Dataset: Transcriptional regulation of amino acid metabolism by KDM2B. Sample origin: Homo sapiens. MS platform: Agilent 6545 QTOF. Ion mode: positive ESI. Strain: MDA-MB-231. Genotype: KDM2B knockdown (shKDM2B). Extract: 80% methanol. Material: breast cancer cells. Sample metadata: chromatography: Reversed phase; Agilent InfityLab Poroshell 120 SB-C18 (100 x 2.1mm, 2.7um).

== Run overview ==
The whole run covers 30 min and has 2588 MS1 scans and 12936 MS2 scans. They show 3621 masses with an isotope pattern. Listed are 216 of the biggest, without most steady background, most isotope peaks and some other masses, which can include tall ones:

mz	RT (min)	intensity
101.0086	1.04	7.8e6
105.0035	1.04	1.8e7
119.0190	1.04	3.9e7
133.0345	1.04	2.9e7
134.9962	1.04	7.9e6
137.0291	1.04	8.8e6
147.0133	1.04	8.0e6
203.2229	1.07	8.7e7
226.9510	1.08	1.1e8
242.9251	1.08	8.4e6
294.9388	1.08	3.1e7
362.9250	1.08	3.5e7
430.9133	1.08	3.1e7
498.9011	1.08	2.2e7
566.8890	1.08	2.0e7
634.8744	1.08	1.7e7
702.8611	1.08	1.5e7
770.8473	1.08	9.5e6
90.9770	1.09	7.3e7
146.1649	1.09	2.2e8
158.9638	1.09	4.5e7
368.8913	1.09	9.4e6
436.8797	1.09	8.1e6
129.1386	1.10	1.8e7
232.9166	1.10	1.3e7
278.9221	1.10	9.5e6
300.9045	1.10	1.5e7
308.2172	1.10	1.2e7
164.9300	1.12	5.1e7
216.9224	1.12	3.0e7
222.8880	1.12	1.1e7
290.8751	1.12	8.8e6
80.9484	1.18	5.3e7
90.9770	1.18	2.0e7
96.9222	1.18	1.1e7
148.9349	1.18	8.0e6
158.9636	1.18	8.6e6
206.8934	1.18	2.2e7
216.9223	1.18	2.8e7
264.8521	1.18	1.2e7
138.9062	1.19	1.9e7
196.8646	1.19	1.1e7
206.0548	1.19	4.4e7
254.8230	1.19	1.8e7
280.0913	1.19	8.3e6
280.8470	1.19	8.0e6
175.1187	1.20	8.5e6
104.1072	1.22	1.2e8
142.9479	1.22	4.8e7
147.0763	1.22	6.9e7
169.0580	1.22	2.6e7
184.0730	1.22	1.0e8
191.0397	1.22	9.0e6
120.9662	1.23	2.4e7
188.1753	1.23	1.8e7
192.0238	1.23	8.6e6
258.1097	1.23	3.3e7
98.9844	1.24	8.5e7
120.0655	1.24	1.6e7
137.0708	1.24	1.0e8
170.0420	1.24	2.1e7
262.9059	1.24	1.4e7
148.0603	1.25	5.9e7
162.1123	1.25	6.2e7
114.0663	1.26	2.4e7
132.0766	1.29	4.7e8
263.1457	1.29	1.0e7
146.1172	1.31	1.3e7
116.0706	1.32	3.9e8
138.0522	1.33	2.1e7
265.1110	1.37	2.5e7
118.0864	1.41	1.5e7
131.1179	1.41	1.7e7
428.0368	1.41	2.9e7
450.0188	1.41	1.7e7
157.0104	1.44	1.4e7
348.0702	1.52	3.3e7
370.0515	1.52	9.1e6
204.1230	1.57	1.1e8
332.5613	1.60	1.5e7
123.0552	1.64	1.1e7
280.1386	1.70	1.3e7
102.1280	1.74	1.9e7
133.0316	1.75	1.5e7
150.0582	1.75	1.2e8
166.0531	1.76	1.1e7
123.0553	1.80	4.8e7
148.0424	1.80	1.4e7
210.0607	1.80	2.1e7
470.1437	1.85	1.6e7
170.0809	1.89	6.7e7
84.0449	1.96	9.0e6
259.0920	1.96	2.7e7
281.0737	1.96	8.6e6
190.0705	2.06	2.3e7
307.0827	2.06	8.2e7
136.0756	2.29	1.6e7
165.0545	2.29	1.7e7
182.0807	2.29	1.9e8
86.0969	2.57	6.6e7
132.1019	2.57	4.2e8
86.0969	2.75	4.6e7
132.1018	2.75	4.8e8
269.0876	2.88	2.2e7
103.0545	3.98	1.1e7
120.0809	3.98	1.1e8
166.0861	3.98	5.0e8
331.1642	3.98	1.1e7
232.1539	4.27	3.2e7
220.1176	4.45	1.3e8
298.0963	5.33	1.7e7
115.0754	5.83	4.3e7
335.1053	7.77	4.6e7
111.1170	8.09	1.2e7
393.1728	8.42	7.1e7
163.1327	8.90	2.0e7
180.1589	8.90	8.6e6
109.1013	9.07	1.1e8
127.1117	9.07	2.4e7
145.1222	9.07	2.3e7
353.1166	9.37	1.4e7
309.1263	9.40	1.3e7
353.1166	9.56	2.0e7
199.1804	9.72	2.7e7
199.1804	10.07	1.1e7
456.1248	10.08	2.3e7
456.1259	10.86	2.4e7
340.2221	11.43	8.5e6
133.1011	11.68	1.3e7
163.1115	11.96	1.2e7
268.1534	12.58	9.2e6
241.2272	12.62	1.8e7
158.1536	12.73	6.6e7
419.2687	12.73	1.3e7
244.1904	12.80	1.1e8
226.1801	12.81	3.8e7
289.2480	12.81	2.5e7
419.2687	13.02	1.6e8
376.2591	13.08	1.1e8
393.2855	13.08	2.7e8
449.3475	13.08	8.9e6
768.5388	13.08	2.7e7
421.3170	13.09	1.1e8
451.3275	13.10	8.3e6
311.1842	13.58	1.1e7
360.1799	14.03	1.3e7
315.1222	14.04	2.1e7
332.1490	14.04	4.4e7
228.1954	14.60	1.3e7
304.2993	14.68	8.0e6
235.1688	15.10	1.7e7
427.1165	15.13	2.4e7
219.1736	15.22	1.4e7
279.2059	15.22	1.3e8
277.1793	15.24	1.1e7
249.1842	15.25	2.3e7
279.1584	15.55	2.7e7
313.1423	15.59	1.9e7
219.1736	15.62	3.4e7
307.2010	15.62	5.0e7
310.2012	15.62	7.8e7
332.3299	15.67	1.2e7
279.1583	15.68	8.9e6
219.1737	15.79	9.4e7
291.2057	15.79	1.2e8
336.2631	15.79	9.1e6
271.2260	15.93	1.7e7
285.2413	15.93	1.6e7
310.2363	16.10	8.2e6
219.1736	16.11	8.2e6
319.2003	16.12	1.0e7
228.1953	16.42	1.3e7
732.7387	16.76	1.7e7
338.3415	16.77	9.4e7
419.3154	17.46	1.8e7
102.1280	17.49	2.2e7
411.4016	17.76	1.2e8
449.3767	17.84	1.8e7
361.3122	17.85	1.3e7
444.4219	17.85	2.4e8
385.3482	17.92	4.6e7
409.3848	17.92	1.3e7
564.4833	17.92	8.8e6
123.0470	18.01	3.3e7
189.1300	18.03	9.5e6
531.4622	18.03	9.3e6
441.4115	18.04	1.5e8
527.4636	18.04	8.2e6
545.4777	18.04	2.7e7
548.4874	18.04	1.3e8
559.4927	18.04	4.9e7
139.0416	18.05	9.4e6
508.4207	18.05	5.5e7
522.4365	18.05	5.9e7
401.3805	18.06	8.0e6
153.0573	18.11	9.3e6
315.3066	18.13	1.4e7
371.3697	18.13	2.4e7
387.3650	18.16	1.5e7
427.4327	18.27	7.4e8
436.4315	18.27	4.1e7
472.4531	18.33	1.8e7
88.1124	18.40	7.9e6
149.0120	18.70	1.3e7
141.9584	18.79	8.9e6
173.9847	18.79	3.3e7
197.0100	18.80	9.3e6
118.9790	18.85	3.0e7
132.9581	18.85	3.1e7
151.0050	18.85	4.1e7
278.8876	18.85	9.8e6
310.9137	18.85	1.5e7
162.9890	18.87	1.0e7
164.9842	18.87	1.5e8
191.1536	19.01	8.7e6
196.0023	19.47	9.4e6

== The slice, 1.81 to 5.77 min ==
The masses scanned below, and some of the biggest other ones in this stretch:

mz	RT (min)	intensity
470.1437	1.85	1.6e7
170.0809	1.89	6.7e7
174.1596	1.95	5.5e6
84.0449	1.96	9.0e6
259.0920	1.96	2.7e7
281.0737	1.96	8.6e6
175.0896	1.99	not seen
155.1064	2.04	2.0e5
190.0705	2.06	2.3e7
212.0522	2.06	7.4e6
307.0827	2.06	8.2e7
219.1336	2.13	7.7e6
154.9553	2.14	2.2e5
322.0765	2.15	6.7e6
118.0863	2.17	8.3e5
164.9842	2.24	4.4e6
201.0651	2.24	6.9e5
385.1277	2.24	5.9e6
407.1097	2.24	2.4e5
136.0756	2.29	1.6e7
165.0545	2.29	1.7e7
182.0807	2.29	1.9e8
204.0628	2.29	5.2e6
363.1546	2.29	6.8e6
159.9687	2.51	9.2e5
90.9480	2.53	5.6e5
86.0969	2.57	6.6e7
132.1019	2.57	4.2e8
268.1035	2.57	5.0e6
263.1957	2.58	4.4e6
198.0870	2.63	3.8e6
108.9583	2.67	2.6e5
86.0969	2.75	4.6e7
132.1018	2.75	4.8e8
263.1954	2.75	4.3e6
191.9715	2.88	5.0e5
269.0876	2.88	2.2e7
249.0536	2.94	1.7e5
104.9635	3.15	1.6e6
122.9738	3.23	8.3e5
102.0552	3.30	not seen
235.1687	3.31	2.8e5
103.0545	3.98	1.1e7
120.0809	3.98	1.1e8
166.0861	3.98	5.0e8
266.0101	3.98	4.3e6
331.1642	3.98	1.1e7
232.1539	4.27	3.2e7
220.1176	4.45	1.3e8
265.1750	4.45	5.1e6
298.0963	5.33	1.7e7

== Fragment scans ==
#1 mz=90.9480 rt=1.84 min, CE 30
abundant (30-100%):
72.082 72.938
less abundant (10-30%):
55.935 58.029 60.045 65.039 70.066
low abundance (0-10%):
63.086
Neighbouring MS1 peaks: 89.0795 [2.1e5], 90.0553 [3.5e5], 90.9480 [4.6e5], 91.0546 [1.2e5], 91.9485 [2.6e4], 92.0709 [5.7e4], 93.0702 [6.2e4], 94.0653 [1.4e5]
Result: Losses from the precursor: H2O to 72.938. Formula: undetermined. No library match.

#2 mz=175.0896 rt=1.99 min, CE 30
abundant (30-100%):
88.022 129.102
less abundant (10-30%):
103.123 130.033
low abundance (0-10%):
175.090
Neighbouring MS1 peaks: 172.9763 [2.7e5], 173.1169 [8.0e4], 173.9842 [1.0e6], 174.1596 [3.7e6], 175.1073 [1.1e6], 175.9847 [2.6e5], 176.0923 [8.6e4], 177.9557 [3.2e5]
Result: The ion is C7H15N2OS+. (p = 0.92).
Assigned peaks: m/z 88.022 C3H6NS+; m/z 103.123 C5H15N2+; m/z 129.102 C6H13N2O+; m/z 130.033 C5H8NOS+; m/z 175.090 precursor
Structure candidates for C7H14N2OS [M+H]+, most likely first: N,N-dimethylmorpholine-4-carbothioamide, CN(C)C(=S)N1CCOCC1: 6%; S-(2-aminoethyl) pyrrolidine-2-carbothioate, NCCSC(=O)C1CCCN1: 4%; none of these: 90%

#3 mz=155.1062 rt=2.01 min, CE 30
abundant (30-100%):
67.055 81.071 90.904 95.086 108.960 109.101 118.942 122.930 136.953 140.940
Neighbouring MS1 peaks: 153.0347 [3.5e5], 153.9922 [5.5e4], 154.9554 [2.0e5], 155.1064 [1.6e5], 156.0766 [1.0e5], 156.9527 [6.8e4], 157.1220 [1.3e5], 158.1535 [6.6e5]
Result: Ion C9H15O2+, likely [M+H]+ of C9H14O2; structure open. Much of the strong signal is not assigned to this ion. The spectrum may be mixed.

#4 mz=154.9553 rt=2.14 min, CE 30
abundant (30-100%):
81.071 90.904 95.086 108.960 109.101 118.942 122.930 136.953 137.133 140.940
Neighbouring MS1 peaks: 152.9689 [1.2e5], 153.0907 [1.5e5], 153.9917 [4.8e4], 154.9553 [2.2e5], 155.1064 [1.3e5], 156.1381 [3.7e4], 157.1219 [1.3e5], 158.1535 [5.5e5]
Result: Losses from the precursor: CH4O to 122.930. Formula: undetermined. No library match.

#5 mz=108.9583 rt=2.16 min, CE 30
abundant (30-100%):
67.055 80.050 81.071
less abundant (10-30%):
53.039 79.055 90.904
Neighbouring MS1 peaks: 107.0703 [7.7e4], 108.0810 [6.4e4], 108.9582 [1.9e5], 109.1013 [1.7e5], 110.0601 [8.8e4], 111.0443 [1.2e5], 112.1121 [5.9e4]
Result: Formula: undetermined. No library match.

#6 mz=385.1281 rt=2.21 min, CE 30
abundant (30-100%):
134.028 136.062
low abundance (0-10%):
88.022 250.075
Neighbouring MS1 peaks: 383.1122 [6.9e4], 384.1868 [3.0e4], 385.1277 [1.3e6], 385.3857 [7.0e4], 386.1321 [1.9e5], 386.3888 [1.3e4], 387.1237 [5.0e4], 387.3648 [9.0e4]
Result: Putatively S-adenosylhomocysteine (C14H20N6O5S, [M+H]+): c1nc2c(N)ncnc2n1C1OC(CSCCC(N)C(=O)O)C(O)C1O.
Assigned peaks: m/z 88.022 C3H6NS+; m/z 134.028 C4H8NO2S+ from *SCCC(N)C(=O)O; m/z 136.062 C5H6N5+ protonated adenine; m/z 250.075 C9H16NO5S+ from *C1OC(CSCCC(N)C(=O)O)C(O)C1O

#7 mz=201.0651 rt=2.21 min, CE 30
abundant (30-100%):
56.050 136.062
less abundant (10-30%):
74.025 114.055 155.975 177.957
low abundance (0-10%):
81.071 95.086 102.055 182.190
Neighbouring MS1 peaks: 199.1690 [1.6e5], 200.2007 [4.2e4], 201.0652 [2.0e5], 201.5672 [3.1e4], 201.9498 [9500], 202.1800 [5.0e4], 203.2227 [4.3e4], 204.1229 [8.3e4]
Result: Fragments with one fitting formula: 136.062 C5H6N5+, 81.071 C6H9+, 74.025 C2H4NO2+, 56.050 C3H6N+. Formula: undetermined. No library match.

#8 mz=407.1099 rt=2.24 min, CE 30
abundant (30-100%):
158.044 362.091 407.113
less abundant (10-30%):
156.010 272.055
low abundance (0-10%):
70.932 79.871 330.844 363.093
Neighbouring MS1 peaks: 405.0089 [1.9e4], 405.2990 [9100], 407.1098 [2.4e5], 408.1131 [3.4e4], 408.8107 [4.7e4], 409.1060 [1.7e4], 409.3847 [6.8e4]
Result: Appears at about the same time as scan 6, and together they fit one molecule, C14H20N6O5S, as [M+H]+ there and [M+Na]+ here. Likely S-adenosylhomocysteine, Nc1ncnc2c1ncn2C1OC(CSCCC(N)C(=O)O)C(O)C1O (C14H20N6O5S, [M+Na]+). (p = 0.85).
Assigned peaks: m/z 362.091 C13H17N5NaO4S+; m/z 407.113 precursor
Structure candidates for C14H20N6O5S [M+Na]+, most likely first: S-adenosylhomocysteine, Nc1ncnc2c1ncn2C1OC(CSCCC(N)C(=O)O)C(O)C1O: 85%; Nc1ccnc2c1nnn2C1OC(CSCCC(N)C(=O)O)C(O)C1O: 5%; none of these: 10%

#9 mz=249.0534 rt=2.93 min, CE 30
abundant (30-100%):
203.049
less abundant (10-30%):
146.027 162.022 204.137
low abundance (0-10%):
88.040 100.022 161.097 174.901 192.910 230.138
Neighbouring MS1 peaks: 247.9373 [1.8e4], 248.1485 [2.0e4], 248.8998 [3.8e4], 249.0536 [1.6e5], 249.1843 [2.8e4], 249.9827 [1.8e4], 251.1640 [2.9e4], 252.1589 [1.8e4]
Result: Losses from the precursor: CH2O2 to 203.049. Candidate ion formulas, none certain: C8H13N2O5S+ 0.92. The first would be C8H12N2O5S as [M+H]+. Assuming C8H13N2O5S+: assigned ions: 203.049 C7H11N2O3S+, 162.022 C5H8NO3S+, 146.027 C5H8NO2S+, 100.022 C4H6NS+, 88.040 C3H6NO2+. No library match.

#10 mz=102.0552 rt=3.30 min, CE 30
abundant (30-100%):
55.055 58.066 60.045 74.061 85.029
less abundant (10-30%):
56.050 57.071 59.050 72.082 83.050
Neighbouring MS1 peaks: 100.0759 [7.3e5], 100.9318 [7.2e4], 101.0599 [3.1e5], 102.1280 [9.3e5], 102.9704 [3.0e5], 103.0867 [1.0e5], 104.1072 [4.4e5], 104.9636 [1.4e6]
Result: Ion C4H8NO2+, likely [M+H]+ of C4H7NO2; structure open. (p = 0.86).
Assigned peaks: m/z 56.050 C3H6N+; m/z 58.066 C3H8N+; m/z 59.050 C3H7O+; m/z 60.045 C2H6NO+; m/z 74.061 C3H8NO+; m/z 85.029 C4H5O2+
Structure candidates for C4H7NO2 [M+H]+, most likely first: Acetoacetamide, CC(=O)CC(N)=O: 35%; none of these: 65%

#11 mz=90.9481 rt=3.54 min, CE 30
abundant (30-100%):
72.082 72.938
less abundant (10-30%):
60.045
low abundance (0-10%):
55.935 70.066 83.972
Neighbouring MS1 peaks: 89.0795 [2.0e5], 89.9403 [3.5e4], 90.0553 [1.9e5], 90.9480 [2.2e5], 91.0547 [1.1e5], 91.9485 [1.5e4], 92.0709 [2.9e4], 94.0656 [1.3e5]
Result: Losses from the precursor: H2O to 72.938. Formula: undetermined. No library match.

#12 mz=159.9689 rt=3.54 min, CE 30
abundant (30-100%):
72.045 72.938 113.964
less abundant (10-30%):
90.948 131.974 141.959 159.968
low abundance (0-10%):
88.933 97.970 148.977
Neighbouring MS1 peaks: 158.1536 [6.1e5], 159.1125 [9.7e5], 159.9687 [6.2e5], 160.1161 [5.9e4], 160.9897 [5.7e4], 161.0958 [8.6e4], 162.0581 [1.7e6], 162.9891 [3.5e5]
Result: Likely inorganic or metal-containing ion. (p = 0.80)

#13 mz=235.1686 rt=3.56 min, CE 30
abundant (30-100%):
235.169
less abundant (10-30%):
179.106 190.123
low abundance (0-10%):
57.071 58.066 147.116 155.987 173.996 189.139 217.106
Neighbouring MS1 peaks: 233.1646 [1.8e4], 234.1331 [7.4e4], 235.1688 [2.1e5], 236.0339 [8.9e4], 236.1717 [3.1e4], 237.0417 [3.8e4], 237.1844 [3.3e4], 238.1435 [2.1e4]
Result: Best ion formula, uncertain: C15H23O2+.

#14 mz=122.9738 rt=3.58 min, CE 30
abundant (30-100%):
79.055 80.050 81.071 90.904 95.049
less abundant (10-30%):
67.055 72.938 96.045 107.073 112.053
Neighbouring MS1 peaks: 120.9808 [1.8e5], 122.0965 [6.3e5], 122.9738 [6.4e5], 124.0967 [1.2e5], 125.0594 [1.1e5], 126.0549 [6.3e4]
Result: Formula: undetermined. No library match.

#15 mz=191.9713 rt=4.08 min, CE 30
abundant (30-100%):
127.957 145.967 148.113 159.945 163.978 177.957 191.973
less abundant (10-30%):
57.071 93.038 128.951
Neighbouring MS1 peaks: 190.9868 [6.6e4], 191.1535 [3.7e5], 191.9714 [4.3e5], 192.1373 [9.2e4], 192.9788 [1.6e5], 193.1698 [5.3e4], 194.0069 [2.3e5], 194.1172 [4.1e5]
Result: Likely inorganic or metal-containing ion. (p = 0.80)

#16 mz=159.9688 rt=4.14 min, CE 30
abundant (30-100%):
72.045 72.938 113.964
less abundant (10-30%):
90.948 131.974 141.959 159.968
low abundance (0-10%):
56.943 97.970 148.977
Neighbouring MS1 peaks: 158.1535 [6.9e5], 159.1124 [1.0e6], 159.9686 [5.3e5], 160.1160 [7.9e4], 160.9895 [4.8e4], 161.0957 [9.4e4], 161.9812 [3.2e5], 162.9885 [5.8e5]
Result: Likely inorganic or metal-containing ion. (p = 0.80)

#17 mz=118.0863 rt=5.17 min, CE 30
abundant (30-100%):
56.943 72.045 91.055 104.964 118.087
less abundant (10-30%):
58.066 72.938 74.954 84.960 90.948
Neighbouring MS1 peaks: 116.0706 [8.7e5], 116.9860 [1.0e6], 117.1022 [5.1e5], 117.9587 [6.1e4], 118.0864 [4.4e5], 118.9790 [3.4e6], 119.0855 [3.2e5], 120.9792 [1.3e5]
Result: Best ion formula, uncertain: C5H12NO2+.

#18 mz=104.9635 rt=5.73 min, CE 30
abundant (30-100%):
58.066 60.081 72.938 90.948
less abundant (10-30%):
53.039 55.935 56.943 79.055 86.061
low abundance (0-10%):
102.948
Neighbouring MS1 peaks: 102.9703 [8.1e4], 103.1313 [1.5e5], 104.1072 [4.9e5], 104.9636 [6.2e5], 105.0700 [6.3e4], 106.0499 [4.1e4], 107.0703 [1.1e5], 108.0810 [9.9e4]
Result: Reads as iron adduct ion (FeCH5O2+). (p = 0.97)

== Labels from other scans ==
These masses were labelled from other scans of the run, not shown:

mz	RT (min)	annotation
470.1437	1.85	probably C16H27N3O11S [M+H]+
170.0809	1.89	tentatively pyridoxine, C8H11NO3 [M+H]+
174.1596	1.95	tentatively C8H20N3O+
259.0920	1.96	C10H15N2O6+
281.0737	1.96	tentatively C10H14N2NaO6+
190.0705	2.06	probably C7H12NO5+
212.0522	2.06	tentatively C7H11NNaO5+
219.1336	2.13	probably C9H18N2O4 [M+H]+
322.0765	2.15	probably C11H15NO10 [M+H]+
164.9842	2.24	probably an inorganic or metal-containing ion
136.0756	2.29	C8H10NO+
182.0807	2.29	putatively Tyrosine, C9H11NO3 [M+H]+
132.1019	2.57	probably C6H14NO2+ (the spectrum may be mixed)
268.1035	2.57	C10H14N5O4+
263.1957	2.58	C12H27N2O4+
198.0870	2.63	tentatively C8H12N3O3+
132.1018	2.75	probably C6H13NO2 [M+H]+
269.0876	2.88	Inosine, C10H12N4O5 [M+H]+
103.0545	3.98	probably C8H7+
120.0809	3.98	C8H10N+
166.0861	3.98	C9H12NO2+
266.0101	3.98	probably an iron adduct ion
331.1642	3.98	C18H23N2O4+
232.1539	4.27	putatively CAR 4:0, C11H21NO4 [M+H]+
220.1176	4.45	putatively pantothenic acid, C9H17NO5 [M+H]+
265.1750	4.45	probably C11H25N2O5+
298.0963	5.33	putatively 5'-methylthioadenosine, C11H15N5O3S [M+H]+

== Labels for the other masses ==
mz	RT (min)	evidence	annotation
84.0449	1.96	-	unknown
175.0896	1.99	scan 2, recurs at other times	C7H15N2OS+ (not in the survey scan, so doubtful) (perhaps background, or a peak's tail)
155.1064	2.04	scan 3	probably C9H14O2 [M+H]+ (the spectrum may be mixed)
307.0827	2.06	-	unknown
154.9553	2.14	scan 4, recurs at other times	unknown (perhaps background, or a peak's tail)
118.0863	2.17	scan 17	tentatively C5H12NO2+
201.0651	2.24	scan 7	unknown
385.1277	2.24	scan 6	putatively S-adenosylhomocysteine, C14H20N6O5S [M+H]+
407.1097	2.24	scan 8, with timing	probably [M+Na]+ of the molecule that gives 385.1277 (putatively S-adenosylhomocysteine)
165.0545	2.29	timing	probably [M+H-NH3]+ of the molecule that gives 182.0807 (putatively Tyrosine)
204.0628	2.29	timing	probably [M+Na]+ of the molecule that gives 182.0807 (putatively Tyrosine)
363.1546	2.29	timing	probably [2M+H]+ of the molecule that gives 182.0807 (putatively Tyrosine)
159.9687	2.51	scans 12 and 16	probably an inorganic or metal-containing ion
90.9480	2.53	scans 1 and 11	unknown
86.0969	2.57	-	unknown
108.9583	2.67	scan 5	unknown
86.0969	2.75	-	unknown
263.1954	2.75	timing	probably [2M+H]+ of the molecule that gives 132.1018 (C6H13NO2)
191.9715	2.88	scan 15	probably an inorganic or metal-containing ion
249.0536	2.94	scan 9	unknown
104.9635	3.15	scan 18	probably an iron adduct ion
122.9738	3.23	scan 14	unknown
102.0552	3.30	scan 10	probably C4H7NO2 [M+H]+ (not in the survey scan, so doubtful)
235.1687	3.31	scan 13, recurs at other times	tentatively C15H23O2+ (perhaps background, or a peak's tail)

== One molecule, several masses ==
- At 2.24 min, 2 masses probably come from one molecule, putatively S-adenosylhomocysteine (C14H20N6O5S): 385.1277 [M+H]+ and 407.1097 [M+Na]+.
- At 2.29 min, 4 masses probably come from one molecule, putatively Tyrosine (C9H11NO3): 182.0807 [M+H]+, 204.0628 [M+Na]+, 363.1546 [2M+H]+ and 165.0545 [M+H-NH3]+.
- At 2.75 min, 2 masses probably come from one molecule, C6H13NO2: 132.1018 [M+H]+ and 263.1954 [2M+H]+.